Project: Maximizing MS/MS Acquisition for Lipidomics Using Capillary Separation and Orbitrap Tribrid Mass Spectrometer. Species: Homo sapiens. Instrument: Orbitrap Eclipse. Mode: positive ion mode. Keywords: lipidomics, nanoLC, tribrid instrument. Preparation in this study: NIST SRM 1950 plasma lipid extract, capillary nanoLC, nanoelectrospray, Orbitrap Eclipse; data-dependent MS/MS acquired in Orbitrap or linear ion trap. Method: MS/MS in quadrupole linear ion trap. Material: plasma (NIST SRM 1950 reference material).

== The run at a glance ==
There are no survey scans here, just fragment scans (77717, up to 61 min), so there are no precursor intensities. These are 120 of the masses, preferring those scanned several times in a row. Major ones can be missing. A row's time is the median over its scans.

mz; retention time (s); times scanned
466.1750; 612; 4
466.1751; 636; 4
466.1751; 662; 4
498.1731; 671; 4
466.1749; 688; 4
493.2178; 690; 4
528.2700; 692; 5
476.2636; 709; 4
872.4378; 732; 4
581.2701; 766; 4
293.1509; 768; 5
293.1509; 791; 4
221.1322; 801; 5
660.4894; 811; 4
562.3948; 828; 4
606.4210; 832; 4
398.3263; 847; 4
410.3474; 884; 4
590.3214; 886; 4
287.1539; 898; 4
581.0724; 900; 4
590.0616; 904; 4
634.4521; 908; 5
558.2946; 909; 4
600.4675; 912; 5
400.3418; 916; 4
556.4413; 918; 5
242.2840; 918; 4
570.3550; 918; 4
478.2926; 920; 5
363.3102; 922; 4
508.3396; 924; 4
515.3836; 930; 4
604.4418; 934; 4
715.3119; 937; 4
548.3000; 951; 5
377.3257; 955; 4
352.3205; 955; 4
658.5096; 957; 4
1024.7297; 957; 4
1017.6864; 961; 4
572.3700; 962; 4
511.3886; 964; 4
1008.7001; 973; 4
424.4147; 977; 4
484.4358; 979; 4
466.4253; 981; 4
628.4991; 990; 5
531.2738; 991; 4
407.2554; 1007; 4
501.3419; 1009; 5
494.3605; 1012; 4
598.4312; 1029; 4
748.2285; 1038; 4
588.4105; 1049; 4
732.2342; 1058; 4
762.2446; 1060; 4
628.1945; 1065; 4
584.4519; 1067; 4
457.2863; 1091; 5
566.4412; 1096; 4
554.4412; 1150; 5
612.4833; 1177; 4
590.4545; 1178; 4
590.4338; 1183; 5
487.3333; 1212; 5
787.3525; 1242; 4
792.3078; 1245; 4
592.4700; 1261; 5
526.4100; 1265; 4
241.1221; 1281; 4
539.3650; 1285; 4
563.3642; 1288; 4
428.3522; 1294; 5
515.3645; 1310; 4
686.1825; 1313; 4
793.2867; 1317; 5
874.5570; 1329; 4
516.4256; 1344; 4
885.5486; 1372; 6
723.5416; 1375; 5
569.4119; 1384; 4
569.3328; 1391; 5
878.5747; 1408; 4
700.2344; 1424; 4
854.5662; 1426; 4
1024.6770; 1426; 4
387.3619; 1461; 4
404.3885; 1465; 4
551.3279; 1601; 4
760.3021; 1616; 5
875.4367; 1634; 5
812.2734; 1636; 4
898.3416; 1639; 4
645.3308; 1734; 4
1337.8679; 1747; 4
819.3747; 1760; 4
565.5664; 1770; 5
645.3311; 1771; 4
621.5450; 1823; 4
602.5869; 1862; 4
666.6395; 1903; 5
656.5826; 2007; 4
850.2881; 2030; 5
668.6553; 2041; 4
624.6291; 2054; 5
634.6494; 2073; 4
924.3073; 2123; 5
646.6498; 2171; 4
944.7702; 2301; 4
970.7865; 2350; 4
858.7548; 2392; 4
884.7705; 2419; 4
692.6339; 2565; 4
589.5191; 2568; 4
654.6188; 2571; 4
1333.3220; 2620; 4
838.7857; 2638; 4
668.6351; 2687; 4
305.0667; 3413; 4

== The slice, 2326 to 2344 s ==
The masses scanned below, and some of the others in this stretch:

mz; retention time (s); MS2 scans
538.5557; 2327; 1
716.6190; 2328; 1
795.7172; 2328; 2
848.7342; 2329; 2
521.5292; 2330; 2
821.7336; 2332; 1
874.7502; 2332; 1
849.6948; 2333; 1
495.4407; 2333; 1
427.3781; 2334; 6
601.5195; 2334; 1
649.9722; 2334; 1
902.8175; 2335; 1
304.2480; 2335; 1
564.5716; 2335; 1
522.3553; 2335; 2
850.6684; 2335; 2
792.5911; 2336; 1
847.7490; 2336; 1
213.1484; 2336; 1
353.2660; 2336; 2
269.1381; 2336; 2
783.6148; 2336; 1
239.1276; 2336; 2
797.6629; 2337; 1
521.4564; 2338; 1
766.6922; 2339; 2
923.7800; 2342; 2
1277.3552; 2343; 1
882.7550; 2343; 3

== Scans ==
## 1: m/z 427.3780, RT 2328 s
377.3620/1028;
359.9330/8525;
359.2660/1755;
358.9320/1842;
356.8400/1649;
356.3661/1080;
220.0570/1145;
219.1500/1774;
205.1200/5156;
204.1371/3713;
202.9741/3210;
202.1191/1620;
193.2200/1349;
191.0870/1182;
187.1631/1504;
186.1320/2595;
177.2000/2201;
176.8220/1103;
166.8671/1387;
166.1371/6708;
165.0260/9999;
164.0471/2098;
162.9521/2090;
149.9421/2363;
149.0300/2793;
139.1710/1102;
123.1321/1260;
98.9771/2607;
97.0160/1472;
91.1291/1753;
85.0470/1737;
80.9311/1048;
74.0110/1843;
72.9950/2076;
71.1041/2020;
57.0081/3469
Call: Ion formula C26H51O4+; adduct and structure open. This scan alone may not settle the call. Some main peaks are unassigned, so the spectrum may be mixed.

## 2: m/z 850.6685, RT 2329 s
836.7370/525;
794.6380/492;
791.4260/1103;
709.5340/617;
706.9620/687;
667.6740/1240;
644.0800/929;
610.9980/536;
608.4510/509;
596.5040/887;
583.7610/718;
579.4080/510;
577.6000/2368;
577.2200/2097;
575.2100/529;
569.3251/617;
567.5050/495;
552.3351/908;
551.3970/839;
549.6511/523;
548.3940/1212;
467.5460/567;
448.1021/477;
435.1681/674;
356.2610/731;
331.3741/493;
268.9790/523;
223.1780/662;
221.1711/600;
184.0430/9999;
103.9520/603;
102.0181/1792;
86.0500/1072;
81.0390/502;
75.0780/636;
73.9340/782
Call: Tentatively the lipid PC O-42:5 (C50H92NO7P, [M+H]+). This scan alone may not settle the call.
Assigned peaks:
  794.6380 C47H89NO6P+ (loss of C3H4O)
  667.6740 C47H87O+ (loss of C3H6NO6P)
  596.5040 C39H66NO3+
  102.0181 C3H4NO3+

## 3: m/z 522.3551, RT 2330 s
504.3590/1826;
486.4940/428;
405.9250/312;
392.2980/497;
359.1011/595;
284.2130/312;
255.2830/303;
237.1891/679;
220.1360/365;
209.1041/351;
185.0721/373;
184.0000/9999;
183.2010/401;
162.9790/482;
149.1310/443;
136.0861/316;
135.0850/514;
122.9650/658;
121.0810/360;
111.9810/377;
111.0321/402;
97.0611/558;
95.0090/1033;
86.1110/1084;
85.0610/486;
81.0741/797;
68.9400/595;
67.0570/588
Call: Best ion formula, uncertain: C26H53NO7P+.
Assigned peaks:
  184.0000 C3H7NO6P+
  162.9790 C4H4O5P+

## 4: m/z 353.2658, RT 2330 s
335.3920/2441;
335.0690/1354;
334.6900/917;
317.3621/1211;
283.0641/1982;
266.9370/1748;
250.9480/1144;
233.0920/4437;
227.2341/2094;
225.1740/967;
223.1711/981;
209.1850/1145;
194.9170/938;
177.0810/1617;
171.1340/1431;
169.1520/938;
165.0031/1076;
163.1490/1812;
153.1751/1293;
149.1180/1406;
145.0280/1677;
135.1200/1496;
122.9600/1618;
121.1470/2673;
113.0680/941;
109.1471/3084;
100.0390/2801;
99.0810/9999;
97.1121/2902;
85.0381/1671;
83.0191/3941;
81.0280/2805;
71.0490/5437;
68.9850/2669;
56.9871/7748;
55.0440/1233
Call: Unassigned.

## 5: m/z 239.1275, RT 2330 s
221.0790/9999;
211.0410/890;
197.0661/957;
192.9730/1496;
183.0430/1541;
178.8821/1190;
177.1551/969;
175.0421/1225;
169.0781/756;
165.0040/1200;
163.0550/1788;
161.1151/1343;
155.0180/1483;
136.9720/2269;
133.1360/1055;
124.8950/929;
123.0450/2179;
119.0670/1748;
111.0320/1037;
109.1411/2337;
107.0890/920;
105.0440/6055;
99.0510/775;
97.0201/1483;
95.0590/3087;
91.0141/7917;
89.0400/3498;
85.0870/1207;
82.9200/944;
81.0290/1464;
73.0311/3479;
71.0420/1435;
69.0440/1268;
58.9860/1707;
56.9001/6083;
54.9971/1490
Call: Not annotated.

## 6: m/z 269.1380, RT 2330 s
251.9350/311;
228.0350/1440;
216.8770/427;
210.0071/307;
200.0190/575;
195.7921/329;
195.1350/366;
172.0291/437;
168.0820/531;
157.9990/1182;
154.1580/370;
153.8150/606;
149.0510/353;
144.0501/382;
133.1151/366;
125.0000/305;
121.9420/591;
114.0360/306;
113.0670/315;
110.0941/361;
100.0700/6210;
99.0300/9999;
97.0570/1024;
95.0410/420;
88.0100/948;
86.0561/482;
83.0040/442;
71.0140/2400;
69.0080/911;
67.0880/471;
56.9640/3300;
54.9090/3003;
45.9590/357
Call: Best ion formula, uncertain: C14H21O5+. This scan alone may not settle the call. Some main peaks are unassigned, so the spectrum may be mixed.

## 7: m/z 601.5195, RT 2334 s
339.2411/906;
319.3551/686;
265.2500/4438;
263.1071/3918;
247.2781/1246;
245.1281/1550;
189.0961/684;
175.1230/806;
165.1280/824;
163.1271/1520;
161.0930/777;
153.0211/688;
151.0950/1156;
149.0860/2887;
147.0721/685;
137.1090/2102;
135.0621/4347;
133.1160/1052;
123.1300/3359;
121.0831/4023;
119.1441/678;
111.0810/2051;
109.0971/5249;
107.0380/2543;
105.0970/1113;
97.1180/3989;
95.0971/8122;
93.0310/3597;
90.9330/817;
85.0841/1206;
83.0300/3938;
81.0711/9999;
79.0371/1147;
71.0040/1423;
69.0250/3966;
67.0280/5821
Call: Best ion formula, uncertain: C39H69O4+.

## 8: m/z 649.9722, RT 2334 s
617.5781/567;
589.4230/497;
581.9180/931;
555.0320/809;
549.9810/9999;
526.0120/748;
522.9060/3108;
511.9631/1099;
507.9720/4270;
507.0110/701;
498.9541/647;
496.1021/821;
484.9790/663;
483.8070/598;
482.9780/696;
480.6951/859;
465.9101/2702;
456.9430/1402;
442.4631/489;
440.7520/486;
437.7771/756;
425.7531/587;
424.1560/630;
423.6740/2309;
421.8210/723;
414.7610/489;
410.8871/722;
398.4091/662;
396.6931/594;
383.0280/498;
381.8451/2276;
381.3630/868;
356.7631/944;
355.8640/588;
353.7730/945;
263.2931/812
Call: Likely inorganic or metal-containing ion.

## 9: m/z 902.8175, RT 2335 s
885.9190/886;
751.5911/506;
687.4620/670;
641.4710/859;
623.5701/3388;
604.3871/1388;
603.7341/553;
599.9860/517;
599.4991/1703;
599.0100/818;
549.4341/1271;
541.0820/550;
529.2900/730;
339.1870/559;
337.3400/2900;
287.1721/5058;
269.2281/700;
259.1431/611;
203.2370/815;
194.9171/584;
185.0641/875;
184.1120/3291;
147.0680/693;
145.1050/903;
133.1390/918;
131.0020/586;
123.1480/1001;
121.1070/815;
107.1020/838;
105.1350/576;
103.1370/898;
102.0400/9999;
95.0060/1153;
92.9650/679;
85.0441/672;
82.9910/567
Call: Best ion formula, uncertain: C57H108NO6+. Some main peaks are unassigned, so the spectrum may be mixed.

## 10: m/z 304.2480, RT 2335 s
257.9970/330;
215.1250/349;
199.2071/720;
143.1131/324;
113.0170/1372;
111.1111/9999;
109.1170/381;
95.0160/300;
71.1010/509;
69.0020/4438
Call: Best ion formula, uncertain: C16H34NO4+. Another ion of the same compound would help confirm this. Some main peaks are unassigned, so the spectrum may be mixed.

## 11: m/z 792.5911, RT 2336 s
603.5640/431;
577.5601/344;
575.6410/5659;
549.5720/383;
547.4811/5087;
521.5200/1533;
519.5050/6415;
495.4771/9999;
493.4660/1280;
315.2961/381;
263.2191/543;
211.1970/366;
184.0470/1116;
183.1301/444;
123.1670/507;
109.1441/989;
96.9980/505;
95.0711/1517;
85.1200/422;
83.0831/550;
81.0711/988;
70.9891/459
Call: Best ion formula, uncertain: C46H83NO7P+.
Assigned peaks:
  495.4771 C32H63O3+

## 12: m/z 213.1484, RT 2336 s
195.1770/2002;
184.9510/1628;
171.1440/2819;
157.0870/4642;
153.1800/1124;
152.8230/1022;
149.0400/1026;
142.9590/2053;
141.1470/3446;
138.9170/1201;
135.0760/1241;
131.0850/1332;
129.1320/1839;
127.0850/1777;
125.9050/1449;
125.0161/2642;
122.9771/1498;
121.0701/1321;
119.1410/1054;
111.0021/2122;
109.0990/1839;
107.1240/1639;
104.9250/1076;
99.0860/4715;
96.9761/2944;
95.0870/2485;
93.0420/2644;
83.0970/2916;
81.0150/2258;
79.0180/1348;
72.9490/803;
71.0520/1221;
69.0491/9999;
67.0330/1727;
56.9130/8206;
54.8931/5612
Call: Best ion formula, uncertain: C12H21O3+. Some main peaks are unassigned, so the spectrum may be mixed.

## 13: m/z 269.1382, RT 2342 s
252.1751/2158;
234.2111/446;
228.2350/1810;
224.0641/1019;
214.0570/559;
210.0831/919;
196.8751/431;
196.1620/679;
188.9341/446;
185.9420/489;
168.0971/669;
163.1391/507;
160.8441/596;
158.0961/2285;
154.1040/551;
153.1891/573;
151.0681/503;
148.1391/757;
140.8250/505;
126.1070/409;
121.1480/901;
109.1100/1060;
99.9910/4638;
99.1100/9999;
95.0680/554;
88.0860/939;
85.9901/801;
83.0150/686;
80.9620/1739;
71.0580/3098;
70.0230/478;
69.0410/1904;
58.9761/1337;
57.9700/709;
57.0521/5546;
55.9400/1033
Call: Best ion formula, uncertain: C14H21O5+. This scan alone may not settle the call. Some main peaks are unassigned, so the spectrum may be mixed.

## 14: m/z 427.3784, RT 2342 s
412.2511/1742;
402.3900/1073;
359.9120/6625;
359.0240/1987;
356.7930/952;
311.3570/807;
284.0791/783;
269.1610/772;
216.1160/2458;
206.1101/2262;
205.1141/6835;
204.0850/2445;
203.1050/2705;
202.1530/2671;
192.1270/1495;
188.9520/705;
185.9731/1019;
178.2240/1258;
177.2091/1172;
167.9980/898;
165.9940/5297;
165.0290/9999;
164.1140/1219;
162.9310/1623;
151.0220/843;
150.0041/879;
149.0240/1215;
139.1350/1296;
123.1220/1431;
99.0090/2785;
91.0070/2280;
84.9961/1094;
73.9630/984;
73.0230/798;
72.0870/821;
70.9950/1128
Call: Ion formula C26H51O4+; adduct and structure open. This scan alone may not settle the call. Some main peaks are unassigned, so the spectrum may be mixed.

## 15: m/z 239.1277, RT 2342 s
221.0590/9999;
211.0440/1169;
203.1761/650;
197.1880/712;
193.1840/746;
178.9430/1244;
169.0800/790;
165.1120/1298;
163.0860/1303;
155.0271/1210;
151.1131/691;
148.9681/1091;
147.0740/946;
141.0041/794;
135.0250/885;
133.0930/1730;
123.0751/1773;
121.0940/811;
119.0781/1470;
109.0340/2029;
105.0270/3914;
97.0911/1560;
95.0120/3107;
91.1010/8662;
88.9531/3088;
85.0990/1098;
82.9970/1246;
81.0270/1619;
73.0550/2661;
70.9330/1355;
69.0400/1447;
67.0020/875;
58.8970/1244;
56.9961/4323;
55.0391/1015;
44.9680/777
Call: Best ion formula, uncertain: C13H19O4+. May be an in-source fragment. Some main peaks are unassigned, so the spectrum may be mixed.

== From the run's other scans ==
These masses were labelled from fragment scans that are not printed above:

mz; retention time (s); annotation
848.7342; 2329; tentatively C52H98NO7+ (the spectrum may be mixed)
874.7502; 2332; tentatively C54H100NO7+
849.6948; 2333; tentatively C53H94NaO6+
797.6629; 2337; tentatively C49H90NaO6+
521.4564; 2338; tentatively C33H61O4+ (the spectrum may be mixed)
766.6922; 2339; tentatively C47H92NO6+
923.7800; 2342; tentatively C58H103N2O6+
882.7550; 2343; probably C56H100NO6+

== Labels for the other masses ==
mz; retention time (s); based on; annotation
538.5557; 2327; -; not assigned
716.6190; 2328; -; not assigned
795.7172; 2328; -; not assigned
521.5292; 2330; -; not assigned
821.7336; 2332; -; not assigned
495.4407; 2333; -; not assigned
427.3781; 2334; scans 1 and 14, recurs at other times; probably C26H51O4+ (the spectrum may be mixed) (perhaps background, or a peak's tail)
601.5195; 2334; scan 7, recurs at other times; tentatively C39H69O4+ (perhaps background, or a peak's tail)
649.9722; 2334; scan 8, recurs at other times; probably an inorganic or metal-containing ion (perhaps background, or a peak's tail)
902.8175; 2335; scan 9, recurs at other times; tentatively C57H108NO6+ (the spectrum may be mixed) (perhaps background, or a peak's tail)
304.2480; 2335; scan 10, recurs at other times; tentatively C16H34NO4+ (the spectrum may be mixed) (perhaps background, or a peak's tail)
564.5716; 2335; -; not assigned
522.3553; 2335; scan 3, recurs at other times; tentatively C26H53NO7P+ (perhaps background, or a peak's tail)
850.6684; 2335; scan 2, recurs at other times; tentatively PC O-42:5, C50H92NO7P [M+H]+ (perhaps background, or a peak's tail)
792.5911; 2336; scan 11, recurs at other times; tentatively C46H83NO7P+ (perhaps background, or a peak's tail)
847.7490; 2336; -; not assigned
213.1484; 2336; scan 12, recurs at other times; tentatively C12H21O3+ (the spectrum may be mixed) (perhaps background, or a peak's tail)
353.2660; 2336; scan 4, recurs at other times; not assigned (perhaps background, or a peak's tail)
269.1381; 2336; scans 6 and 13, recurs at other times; tentatively C14H21O5+ (the spectrum may be mixed) (perhaps background, or a peak's tail)
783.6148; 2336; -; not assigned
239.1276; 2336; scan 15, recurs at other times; tentatively C13H19O4+ (the spectrum may be mixed) (perhaps background, or a peak's tail)
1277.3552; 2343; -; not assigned